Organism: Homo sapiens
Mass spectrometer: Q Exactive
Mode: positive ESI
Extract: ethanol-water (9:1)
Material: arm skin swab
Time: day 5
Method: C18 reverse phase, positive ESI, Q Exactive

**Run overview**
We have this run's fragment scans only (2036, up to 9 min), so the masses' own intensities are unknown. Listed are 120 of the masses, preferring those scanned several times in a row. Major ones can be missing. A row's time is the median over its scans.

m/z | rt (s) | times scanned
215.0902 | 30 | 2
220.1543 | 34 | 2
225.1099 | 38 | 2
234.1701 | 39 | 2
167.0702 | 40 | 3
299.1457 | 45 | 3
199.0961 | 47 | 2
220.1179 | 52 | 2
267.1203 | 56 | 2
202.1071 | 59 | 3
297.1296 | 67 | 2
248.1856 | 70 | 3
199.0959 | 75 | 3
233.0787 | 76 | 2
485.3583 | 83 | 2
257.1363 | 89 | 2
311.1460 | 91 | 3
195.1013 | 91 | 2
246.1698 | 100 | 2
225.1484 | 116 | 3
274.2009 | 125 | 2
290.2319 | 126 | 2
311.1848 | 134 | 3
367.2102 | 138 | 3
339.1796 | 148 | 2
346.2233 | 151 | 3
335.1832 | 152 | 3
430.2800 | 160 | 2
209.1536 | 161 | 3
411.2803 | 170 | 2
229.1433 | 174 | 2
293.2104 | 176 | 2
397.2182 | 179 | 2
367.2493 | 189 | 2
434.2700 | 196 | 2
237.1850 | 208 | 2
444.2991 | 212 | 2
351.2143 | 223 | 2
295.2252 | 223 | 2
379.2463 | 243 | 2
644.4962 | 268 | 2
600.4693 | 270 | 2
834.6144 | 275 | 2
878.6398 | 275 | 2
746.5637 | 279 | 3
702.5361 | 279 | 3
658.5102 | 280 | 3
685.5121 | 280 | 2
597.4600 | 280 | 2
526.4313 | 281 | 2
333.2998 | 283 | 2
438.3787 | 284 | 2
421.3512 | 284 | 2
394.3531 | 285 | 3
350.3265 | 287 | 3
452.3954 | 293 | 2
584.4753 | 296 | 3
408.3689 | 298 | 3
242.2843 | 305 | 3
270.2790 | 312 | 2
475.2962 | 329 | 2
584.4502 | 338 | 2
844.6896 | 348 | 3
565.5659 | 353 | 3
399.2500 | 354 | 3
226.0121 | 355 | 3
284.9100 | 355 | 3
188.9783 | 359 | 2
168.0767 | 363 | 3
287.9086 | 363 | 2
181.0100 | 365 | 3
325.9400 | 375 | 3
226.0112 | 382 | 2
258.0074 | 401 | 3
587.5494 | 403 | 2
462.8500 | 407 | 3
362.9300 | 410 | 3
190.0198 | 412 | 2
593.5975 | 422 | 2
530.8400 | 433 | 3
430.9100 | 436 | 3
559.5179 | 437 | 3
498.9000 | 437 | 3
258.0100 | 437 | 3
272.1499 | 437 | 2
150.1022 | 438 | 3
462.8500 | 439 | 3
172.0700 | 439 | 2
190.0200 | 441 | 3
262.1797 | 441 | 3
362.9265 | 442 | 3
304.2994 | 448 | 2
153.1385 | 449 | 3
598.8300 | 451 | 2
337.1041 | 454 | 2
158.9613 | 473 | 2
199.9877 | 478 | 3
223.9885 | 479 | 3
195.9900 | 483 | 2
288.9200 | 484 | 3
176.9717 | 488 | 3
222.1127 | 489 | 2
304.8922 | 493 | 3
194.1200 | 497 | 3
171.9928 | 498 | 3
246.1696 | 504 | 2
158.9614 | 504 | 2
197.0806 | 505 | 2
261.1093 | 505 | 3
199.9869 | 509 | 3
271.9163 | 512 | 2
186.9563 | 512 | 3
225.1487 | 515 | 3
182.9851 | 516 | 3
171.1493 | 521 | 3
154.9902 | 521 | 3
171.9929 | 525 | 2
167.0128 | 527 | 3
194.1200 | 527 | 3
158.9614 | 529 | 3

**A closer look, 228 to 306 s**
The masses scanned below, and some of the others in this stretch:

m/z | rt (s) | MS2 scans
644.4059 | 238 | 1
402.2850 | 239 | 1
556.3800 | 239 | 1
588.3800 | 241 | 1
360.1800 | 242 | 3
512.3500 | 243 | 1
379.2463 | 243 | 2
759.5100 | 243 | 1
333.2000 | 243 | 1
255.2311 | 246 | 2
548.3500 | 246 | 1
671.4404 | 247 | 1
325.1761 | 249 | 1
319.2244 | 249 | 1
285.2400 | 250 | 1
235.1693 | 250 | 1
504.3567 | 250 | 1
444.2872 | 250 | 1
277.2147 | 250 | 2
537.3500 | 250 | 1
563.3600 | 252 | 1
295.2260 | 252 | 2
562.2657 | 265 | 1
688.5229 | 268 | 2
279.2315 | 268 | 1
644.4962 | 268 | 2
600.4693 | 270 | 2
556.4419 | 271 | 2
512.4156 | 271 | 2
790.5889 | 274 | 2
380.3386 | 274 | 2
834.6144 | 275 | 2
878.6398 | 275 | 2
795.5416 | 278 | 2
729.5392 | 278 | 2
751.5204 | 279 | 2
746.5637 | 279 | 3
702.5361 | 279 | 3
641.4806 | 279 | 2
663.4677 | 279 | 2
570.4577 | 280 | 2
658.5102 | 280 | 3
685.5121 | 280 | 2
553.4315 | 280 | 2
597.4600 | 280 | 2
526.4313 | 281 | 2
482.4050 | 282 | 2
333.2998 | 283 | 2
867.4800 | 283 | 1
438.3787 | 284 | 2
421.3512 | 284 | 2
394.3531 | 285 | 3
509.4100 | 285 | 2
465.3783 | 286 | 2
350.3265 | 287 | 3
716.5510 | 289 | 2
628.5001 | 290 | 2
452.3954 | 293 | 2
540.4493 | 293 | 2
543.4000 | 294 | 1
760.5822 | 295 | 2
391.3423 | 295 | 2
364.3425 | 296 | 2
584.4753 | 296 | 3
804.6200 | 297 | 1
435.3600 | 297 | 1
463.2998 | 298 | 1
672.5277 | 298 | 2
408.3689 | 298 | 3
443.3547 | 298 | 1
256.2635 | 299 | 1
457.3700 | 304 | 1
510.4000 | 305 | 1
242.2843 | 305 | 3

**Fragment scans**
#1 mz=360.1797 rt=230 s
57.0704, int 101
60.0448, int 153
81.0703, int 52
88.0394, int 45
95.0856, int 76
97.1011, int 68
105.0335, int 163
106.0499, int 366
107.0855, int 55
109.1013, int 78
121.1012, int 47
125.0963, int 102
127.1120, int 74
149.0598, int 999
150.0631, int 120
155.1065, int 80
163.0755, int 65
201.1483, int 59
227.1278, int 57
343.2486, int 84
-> Ion formula probably C20H26NO5+. A better scan would help confirm this.
Peak assignments: 57.0704 = C4H9+; 81.0703 = C6H9+; 95.0856 = C7H11+; 97.1011 = C7H13+; 105.0335 = C7H5O+; 107.0855 = C8H11+; 109.1013 = C8H13+; 127.1120 = C8H15O+; 149.0598 = C9H9O2+; 155.1065 = C9H15O2+; 163.0755 = C10H11O2+; 201.1483 = C11H21O3+; 227.1278 = C12H19O4+

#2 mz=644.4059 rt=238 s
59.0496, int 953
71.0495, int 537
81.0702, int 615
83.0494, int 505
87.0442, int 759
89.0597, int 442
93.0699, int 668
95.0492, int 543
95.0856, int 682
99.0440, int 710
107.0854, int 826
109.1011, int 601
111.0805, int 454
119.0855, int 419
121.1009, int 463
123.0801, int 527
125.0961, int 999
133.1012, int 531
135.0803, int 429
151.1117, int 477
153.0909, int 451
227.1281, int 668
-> Low-mass fragments fit 133.1012 C10H13+, 119.0855 C9H11+, 109.1011 C8H13+, 107.0854 C8H11+, 95.0856 C7H11+, 93.0699 C7H9+, 89.0597 C4H9O2+, 87.0442 C4H7O2+, 83.0494 C5H7O+, 81.0702 C6H9+, 71.0495 C4H7O+, 59.0496 C3H7O+.

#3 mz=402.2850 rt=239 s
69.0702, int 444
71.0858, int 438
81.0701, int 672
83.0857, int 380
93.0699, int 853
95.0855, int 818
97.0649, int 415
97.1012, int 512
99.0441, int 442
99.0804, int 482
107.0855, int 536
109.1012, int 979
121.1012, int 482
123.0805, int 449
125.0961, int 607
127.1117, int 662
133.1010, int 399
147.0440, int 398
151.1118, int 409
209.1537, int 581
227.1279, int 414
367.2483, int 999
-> C21H40NO6+; most likely C21H36O6 as [M+NH4]+. No structure assigned.
Peak assignments: 69.0702 = C5H9+; 71.0858 = C5H11+; 81.0701 = C6H9+; 83.0857 = C6H11+; 93.0699 = C7H9+; 95.0855 = C7H11+; 97.0649 = C6H9O+; 97.1012 = C7H13+; 99.0441 = C5H7O2+; 99.0804 = C6H11O+; 107.0855 = C8H11+; 109.1012 = C8H13+; 127.1117 = C8H15O+; 133.1010 = C10H13+; 147.0440 = C9H7O2+; 151.1118 = C10H15O+; 209.1537 = C13H21O2+; 227.1279 = C12H19O4+; 367.2483 = C21H35O5+ (loss of H2O + NH3)

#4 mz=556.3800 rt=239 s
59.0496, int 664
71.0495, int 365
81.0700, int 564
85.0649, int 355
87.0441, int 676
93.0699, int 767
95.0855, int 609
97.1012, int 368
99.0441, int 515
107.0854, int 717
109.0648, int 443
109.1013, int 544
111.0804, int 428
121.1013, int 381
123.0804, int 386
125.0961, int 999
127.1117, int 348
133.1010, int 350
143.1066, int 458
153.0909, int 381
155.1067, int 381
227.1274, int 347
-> Low-mass fragments fit 133.1010 C10H13+, 109.1013 C8H13+, 107.0854 C8H11+, 97.1012 C7H13+, 95.0855 C7H11+, 93.0699 C7H9+, 87.0441 C4H7O2+, 81.0700 C6H9+, 71.0495 C4H7O+, 59.0496 C3H7O+. Ranked ion formulas (unconfirmed): C37H50NO3+ 0.19.

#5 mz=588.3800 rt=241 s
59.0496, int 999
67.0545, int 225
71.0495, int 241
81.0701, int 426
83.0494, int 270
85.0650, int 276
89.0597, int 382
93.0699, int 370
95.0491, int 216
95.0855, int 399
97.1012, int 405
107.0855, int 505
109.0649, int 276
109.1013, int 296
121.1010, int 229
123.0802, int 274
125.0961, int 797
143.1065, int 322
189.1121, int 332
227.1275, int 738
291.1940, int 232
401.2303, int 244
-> Low-mass fragments fit 109.1013 C8H13+, 107.0855 C8H11+, 97.1012 C7H13+, 95.0855 C7H11+, 93.0699 C7H9+, 89.0597 C4H9O2+, 83.0494 C5H7O+, 81.0701 C6H9+, 71.0495 C4H7O+, 67.0545 C5H7+, 59.0496 C3H7O+. Ranked ion formulas (unconfirmed): C34H55NO5P+ 0.14.

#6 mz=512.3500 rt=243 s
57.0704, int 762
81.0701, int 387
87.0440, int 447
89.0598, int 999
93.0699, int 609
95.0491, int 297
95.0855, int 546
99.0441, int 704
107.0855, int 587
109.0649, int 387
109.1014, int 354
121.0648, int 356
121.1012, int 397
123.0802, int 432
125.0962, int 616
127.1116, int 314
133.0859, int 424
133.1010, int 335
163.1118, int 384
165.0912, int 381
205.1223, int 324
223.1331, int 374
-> Low-mass fragments fit 133.1010 C10H13+, 109.1014 C8H13+, 107.0855 C8H11+, 95.0855 C7H11+, 93.0699 C7H9+, 89.0598 C4H9O2+, 87.0440 C4H7O2+, 81.0701 C6H9+, 57.0704 C4H9+.

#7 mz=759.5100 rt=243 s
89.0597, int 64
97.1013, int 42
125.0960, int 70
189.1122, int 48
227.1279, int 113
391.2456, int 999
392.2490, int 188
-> Low-mass fragments fit 89.0597 C4H9O2+. Ranked ion formulas (unconfirmed): C37H75O15+ 0.24.

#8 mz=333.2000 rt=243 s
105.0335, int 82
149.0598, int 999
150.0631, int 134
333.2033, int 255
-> Ranked ion formulas (unconfirmed): C15H29N2O6+ 0.20.

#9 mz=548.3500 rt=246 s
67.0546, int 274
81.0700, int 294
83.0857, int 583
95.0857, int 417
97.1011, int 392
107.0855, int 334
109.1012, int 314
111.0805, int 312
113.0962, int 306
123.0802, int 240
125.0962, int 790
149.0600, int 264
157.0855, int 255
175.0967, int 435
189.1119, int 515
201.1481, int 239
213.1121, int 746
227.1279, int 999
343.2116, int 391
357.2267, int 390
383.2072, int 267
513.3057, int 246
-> Low-mass fragments fit 109.1012 C8H13+, 107.0855 C8H11+, 97.1011 C7H13+, 95.0857 C7H11+, 83.0857 C6H11+, 81.0700 C6H9+, 67.0546 C5H7+.

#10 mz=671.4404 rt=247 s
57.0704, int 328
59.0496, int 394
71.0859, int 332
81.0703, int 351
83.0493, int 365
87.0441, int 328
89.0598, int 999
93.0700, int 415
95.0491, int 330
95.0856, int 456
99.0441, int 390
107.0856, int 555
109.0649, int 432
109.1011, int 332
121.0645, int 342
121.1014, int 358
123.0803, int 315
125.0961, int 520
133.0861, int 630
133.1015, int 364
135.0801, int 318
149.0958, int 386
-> Low-mass fragments fit 133.1015 C10H13+, 109.1011 C8H13+, 107.0856 C8H11+, 95.0856 C7H11+, 93.0700 C7H9+, 89.0598 C4H9O2+, 87.0441 C4H7O2+, 81.0703 C6H9+, 71.0859 C5H11+, 59.0496 C3H7O+, 57.0704 C4H9+.

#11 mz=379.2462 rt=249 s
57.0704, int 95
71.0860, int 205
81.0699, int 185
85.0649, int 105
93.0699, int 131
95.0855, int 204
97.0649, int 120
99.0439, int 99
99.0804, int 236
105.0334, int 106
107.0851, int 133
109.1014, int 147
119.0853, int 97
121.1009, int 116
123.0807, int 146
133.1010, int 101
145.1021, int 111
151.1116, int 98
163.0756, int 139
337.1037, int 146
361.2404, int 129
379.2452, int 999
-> Ion formula probably C22H35O5+. A better scan would help confirm this.
Peak assignments: 57.0704 = C4H9+; 71.0860 = C5H11+; 81.0699 = C6H9+; 85.0649 = C5H9O+; 93.0699 = C7H9+; 95.0855 = C7H11+; 97.0649 = C6H9O+; 99.0439 = C5H7O2+; 99.0804 = C6H11O+; 105.0334 = C7H5O+; 107.0851 = C8H11+; 109.1014 = C8H13+; 119.0853 = C9H11+; 133.1010 = C10H13+; 145.1021 = C11H13+; 151.1116 = C10H15O+; 163.0756 = C10H11O2+; 379.2452 = C22H35O5+ (precursor)

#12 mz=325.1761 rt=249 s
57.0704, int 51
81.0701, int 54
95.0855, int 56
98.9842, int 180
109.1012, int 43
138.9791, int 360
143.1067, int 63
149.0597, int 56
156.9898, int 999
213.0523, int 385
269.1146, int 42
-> C14H30O6P+; most likely C14H29O6P as [M+H]+. No structure assigned. Likely class: Organic phosphonic acids and derivatives.
Peak assignments: 57.0704 = C4H9+; 81.0701 = C6H9+; 95.0855 = C7H11+; 98.9842 = H4O4P+; 109.1012 = C8H13+; 138.9791 = C2H4O5P+; 143.1067 = C8H15O2+; 149.0597 = C9H9O2+; 156.9898 = C2H6O6P+; 213.0523 = C6H14O6P+; 269.1146 = C10H22O6P+ (loss of C4H8)

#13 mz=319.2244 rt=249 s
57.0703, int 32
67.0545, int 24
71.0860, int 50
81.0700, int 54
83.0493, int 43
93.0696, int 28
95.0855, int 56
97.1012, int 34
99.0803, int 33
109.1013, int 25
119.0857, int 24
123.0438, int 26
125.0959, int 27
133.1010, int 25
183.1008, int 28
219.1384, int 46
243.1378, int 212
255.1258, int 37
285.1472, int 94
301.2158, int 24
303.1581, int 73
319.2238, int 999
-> Low-mass fragments fit 119.0857 C9H11+, 109.1013 C8H13+, 97.1012 C7H13+, 95.0855 C7H11+, 93.0696 C7H9+, 81.0700 C6H9+, 71.0860 C5H11+, 67.0545 C5H7+, 57.0703 C4H9+.

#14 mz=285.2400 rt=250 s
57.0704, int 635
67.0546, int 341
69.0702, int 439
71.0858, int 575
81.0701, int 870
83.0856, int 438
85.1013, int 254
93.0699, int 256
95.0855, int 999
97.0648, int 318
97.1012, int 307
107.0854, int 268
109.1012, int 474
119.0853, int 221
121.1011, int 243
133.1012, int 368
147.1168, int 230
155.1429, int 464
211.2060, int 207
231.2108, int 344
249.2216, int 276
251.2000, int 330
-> Low-mass fragments fit 85.1013 C6H13+, 83.0856 C6H11+, 81.0701 C6H9+, 71.0858 C5H11+, 69.0702 C5H9+, 67.0546 C5H7+, 57.0704 C4H9+.

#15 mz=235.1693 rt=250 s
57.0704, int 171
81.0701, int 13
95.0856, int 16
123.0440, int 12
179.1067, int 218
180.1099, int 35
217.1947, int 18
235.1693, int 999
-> Likely 3,5-Ditert-butyl-4-hydroxybenzaldehyde, CC(C)(C)c1cc(C=O)cc(C(C)(C)C)c1O (C15H22O2, [M+H]+).
Structure candidates for C15H22O2 [M+H]+, most likely first: 3,5-Ditert-butyl-4-hydroxybenzaldehyde, CC(C)(C)c1cc(C=O)cc(C(C)(C)C)c1O (85%); 3,5-Di-tert-butylsalicylaldehyde, CC(C)(C)c1cc(C=O)c(O)c(C(C)(C)C)c1 (6%); not listed (9%)
Peak assignments: 57.0704 = C4H9+ (piece *C(C)(C)C); 81.0701 = C6H9+; 95.0856 = C7H11+; 123.0440 = C7H7O2+; 179.1067 = C11H15O2+ (piece *c1cc(C=O)cc(C(C)(C)C)c1O); 235.1693 = C15H23O2+ (precursor)

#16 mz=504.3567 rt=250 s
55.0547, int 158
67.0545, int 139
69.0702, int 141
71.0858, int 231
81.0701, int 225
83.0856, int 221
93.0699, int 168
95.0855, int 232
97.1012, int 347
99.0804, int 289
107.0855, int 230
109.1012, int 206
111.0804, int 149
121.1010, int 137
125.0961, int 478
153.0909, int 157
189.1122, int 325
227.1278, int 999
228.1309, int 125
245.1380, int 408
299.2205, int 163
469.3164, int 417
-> Low-mass fragments fit 109.1012 C8H13+, 107.0855 C8H11+, 97.1012 C7H13+, 95.0855 C7H11+, 93.0699 C7H9+, 83.0856 C6H11+, 81.0701 C6H9+, 71.0858 C5H11+, 69.0702 C5H9+, 67.0545 C5H7+, 55.0547 C4H7+.

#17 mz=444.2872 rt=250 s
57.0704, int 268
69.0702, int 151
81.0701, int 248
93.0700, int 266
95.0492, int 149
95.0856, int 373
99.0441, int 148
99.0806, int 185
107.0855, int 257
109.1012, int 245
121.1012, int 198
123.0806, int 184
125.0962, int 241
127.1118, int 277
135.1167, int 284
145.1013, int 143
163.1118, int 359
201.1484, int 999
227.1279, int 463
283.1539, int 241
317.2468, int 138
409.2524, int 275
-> Low-mass fragments fit 145.1013 C11H13+, 135.1167 C10H15+, 109.1012 C8H13+, 107.0855 C8H11+, 95.0856 C7H11+, 93.0700 C7H9+, 81.0701 C6H9+, 69.0702 C5H9+, 57.0704 C4H9+. Ranked ion formulas (unconfirmed): C23H43NO5P+ 0.16.

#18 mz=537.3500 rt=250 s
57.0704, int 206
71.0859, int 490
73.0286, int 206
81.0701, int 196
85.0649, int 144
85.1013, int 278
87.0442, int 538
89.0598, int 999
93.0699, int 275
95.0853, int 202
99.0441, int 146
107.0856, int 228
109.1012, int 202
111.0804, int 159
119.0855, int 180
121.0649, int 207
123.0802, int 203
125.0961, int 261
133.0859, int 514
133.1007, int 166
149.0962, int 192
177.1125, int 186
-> Low-mass fragments fit 133.1007 C10H13+, 119.0855 C9H11+, 109.1012 C8H13+, 107.0856 C8H11+, 95.0853 C7H11+, 93.0699 C7H9+, 89.0598 C4H9O2+, 87.0442 C4H7O2+, 85.1013 C6H13+, 81.0701 C6H9+, 73.0286 C3H5O2+, 71.0859 C5H11+, 57.0704 C4H9+.

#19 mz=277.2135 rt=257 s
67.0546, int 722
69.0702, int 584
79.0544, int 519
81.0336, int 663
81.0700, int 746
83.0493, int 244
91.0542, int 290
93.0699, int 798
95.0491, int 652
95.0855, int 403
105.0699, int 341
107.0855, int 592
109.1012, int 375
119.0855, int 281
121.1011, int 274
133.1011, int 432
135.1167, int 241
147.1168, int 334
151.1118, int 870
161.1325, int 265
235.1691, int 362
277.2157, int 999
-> Low-mass fragments fit 109.1012 C8H13+, 95.0855 C7H11+, 81.0700 C6H9+, 69.0702 C5H9+, 67.0546 C5H7+. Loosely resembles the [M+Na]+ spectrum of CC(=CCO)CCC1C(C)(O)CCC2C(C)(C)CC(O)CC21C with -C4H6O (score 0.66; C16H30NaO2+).

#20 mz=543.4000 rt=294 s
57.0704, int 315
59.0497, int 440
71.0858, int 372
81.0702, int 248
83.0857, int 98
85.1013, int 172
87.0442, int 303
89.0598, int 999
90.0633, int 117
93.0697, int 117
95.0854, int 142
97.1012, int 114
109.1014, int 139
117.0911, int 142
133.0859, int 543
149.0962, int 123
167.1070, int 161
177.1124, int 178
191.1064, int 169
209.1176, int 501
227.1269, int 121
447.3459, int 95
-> Low-mass fragments fit 109.1014 C8H13+, 97.1012 C7H13+, 95.0854 C7H11+, 93.0697 C7H9+, 89.0598 C4H9O2+, 87.0442 C4H7O2+, 85.1013 C6H13+, 83.0857 C6H11+, 81.0702 C6H9+, 71.0858 C5H11+, 59.0497 C3H7O+, 57.0704 C4H9+. Ranked ion formulas (unconfirmed): C29H55N2O7+ 0.16.

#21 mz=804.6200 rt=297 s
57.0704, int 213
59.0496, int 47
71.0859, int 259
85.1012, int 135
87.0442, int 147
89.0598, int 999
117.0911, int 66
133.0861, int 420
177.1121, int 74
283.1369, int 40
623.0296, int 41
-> Low-mass fragments fit 89.0598 C4H9O2+, 87.0442 C4H7O2+, 85.1012 C6H13+, 71.0859 C5H11+, 57.0704 C4H9+.

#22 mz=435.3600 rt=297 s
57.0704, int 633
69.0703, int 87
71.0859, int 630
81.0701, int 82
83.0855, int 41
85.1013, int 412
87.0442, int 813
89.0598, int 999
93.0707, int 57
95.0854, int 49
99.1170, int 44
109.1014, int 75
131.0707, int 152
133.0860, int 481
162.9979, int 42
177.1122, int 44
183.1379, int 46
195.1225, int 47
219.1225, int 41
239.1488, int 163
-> Low-mass fragments fit 131.0707 C6H11O3+, 109.1014 C8H13+, 93.0707 C7H9+, 89.0598 C4H9O2+, 87.0442 C4H7O2+, 85.1013 C6H13+, 81.0701 C6H9+, 71.0859 C5H11+, 69.0703 C5H9+, 57.0704 C4H9+.

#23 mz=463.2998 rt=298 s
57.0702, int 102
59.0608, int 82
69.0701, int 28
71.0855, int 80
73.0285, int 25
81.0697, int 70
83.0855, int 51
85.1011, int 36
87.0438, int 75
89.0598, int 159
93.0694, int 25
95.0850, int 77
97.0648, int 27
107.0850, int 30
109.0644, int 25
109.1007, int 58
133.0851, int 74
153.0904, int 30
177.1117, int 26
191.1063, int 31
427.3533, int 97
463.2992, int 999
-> Low-mass fragments fit 109.1007 C8H13+, 107.0850 C8H11+, 95.0850 C7H11+, 93.0694 C7H9+, 89.0598 C4H9O2+, 87.0438 C4H7O2+, 85.1011 C6H13+, 83.0855 C6H11+, 81.0697 C6H9+, 73.0285 C3H5O2+, 71.0855 C5H11+, 69.0701 C5H9+, 59.0608 C2H7N2+, 57.0702 C4H9+.

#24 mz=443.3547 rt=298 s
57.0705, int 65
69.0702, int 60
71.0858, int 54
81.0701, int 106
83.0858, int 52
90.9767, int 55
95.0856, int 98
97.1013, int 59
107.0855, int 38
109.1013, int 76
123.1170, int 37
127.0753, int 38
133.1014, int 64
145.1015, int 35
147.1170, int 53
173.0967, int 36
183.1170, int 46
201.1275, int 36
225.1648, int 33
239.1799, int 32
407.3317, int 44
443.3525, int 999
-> Ion formula probably C29H47O3+. A better scan would help confirm this.
Peak assignments: 57.0705 = C4H9+; 69.0702 = C5H9+; 71.0858 = C5H11+; 81.0701 = C6H9+; 83.0858 = C6H11+; 95.0856 = C7H11+; 97.1013 = C7H13+; 107.0855 = C8H11+; 109.1013 = C8H13+; 123.1170 = C9H15+; 127.0753 = C7H11O2+; 133.1014 = C10H13+; 145.1015 = C11H13+; 147.1170 = C11H15+; 173.0967 = C12H13O+; 183.1170 = C14H15+; 201.1275 = C14H17O+; 225.1648 = C17H21+; 239.1799 = C18H23+; 407.3317 = C29H43O+ (loss of 2 H2O); 443.3525 = C29H47O3+ (precursor)

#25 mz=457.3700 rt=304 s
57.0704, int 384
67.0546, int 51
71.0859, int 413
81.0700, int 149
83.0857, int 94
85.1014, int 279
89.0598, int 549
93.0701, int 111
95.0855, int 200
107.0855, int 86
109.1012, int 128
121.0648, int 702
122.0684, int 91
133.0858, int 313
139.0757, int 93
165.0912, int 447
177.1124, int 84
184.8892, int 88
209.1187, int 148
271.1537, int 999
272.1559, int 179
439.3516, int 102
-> Ion formula probably C30H49O3+. A better scan would help confirm this.
Peak assignments: 57.0704 = C4H9+; 67.0546 = C5H7+; 71.0859 = C5H11+; 81.0700 = C6H9+; 83.0857 = C6H11+; 85.1014 = C6H13+; 93.0701 = C7H9+; 95.0855 = C7H11+; 107.0855 = C8H11+; 109.1012 = C8H13+; 121.0648 = C8H9O+; 139.0757 = C8H11O2+; 165.0912 = C10H13O2+

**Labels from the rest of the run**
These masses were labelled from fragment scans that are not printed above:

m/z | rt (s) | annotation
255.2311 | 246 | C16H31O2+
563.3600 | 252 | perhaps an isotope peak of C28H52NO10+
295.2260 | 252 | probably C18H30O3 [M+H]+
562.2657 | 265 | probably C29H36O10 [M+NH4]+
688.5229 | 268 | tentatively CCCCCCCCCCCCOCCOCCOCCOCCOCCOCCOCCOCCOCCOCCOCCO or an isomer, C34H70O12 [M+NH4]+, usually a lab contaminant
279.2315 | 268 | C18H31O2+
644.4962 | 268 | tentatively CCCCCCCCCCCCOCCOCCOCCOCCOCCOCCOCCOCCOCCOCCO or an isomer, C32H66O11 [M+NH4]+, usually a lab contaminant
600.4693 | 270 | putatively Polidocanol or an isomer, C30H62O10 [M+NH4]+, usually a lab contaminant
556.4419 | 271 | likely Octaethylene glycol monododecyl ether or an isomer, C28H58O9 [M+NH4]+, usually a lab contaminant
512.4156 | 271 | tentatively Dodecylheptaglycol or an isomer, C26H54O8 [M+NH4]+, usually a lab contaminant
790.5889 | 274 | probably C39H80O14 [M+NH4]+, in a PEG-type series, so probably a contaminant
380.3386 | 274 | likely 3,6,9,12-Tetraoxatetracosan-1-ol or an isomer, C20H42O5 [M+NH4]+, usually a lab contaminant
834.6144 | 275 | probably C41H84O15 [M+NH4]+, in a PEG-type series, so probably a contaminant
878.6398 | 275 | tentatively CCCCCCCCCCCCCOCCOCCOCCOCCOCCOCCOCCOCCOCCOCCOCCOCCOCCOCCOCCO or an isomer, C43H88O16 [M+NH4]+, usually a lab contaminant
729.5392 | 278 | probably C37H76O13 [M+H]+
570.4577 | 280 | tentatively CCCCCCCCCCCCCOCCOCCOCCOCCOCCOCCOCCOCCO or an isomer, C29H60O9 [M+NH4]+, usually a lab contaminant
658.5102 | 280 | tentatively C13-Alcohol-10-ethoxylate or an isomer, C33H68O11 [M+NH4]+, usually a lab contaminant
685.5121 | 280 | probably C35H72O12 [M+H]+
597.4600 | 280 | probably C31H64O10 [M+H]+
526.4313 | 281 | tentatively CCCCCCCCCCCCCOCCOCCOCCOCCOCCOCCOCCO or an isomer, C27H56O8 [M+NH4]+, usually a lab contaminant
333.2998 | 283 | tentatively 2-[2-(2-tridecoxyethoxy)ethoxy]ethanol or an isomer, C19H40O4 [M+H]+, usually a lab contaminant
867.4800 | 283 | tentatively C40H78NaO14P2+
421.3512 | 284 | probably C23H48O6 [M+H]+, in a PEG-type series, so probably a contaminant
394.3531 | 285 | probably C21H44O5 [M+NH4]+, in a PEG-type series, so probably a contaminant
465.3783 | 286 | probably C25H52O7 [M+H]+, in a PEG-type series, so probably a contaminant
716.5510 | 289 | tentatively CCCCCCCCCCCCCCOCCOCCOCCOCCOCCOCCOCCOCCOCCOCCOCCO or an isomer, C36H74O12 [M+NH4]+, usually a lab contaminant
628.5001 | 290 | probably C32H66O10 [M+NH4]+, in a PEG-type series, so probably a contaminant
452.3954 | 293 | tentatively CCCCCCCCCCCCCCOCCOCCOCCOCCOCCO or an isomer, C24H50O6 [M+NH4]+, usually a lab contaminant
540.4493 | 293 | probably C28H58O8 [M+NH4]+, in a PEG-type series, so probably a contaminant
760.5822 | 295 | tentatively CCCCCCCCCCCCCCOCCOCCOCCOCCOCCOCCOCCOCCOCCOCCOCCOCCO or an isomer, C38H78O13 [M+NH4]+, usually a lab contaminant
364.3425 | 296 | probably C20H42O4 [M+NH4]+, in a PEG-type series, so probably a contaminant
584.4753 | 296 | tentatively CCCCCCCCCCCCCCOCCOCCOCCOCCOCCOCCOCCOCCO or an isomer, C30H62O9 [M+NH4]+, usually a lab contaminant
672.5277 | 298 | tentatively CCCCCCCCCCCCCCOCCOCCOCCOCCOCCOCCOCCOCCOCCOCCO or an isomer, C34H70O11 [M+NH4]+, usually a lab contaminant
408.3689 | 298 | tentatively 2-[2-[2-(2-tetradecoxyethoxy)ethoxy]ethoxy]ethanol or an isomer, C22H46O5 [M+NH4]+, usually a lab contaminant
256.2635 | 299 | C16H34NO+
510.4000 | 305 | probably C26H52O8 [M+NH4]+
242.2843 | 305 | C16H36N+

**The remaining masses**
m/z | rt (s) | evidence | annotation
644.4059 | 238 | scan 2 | unknown
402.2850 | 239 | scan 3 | probably C21H36O6 [M+NH4]+
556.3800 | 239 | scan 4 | unknown
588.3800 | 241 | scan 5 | unknown
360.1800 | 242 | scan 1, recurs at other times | tentatively C20H26NO5+ (perhaps background, or a peak's tail)
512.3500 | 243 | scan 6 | unknown
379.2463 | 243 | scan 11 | tentatively C22H35O5+
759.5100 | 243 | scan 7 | unknown
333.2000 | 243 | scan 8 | unknown
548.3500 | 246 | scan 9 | unknown
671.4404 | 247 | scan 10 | unknown
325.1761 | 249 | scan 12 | probably C14H29O6P [M+H]+
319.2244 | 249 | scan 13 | unknown
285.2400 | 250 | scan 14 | unknown
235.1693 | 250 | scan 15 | likely 3,5-Ditert-butyl-4-hydroxybenzaldehyde, C15H22O2 [M+H]+, usually a lab contaminant
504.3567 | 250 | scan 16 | unknown
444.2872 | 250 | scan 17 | unknown
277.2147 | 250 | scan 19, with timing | probably [M+H-H2O]+ of the molecule that gives 295.2260 (C18H30O3)
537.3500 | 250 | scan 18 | unknown
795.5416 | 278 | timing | probably [M+Na]+ of the molecule that gives 790.5889 (C39H80O14), in a PEG-type series, so probably a contaminant
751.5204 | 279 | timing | probably [M+Na]+ of the molecule that gives 729.5392 (C37H76O13)
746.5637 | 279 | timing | probably [M+NH4]+ of the molecule that gives 729.5392 (C37H76O13)
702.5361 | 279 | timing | probably [M+NH4]+ of the molecule that gives 685.5121 (C35H72O12)
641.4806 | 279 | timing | probably [M+H]+ of the molecule that gives 658.5102 (tentatively C13-Alcohol-10-ethoxylate or an isomer), usually a lab contaminant
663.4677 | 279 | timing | probably [M+Na]+ of the molecule that gives 658.5102 (tentatively C13-Alcohol-10-ethoxylate or an isomer), usually a lab contaminant
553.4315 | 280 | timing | probably [M+H]+ of the molecule that gives 570.4577 (tentatively CCCCCCCCCCCCCOCCOCCOCCOCCOCCOCCOCCOCCO or an isomer), usually a lab contaminant
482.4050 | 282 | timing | probably [M+NH4]+ of the molecule that gives 465.3783 (C25H52O7), in a PEG-type series, so probably a contaminant
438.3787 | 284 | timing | probably [M+NH4]+ of the molecule that gives 421.3512 (C23H48O6), in a PEG-type series, so probably a contaminant
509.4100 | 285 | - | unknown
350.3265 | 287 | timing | probably [M+NH4]+ of the molecule that gives 333.2998 (tentatively 2-[2-(2-tridecoxyethoxy)ethoxy]ethanol or an isomer), usually a lab contaminant
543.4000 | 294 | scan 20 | unknown
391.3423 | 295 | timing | probably [M+H]+ of the molecule that gives 408.3689 (C22H46O5), usually a lab contaminant
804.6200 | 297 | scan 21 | unknown
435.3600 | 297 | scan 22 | unknown
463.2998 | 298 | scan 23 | unknown
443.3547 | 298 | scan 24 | tentatively C29H47O3+
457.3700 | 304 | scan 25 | tentatively C30H49O3+

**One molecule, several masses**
- At 252 s, 2 masses probably come from one molecule, C18H30O3: 295.2260 [M+H]+ and 277.2147 [M+H-H2O]+.
- At 274 s, 2 masses probably come from one molecule, C39H80O14, in a PEG-type series, so probably a contaminant: 790.5889 [M+NH4]+ and 795.5416 [M+Na]+.
- At 278 s, 3 masses probably come from one molecule, C37H76O13: 729.5392 [M+H]+, 751.5204 [M+Na]+ and 746.5637 [M+NH4]+.
- At 280 s, 2 masses probably come from one molecule, tentatively CCCCCCCCCCCCCOCCOCCOCCOCCOCCOCCOCCOCCO or an isomer (C29H60O9), usually a lab contaminant: 570.4577 [M+NH4]+ and 553.4315 [M+H]+.
- At 280 s, 3 masses probably come from one molecule, tentatively C13-Alcohol-10-ethoxylate or an isomer (C33H68O11), usually a lab contaminant: 658.5102 [M+NH4]+, 641.4806 [M+H]+ and 663.4677 [M+Na]+.
- At 280 s, 2 masses probably come from one molecule, C35H72O12: 685.5121 [M+H]+ and 702.5361 [M+NH4]+.
- At 283 s, 2 masses probably come from one molecule, tentatively 2-[2-(2-tridecoxyethoxy)ethoxy]ethanol or an isomer (C19H40O4), usually a lab contaminant: 333.2998 [M+H]+ and 350.3265 [M+NH4]+.
- At 284 s, 2 masses probably come from one molecule, C23H48O6, in a PEG-type series, so probably a contaminant: 421.3512 [M+H]+ and 438.3787 [M+NH4]+.
- At 286 s, 2 masses probably come from one molecule, C25H52O7, in a PEG-type series, so probably a contaminant: 465.3783 [M+H]+ and 482.4050 [M+NH4]+.
- At 298 s, 2 masses probably come from one molecule, tentatively 2-[2-[2-(2-tetradecoxyethoxy)ethoxy]ethoxy]ethanol or an isomer (C22H46O5), usually a lab contaminant: 408.3689 [M+NH4]+ and 391.3423 [M+H]+.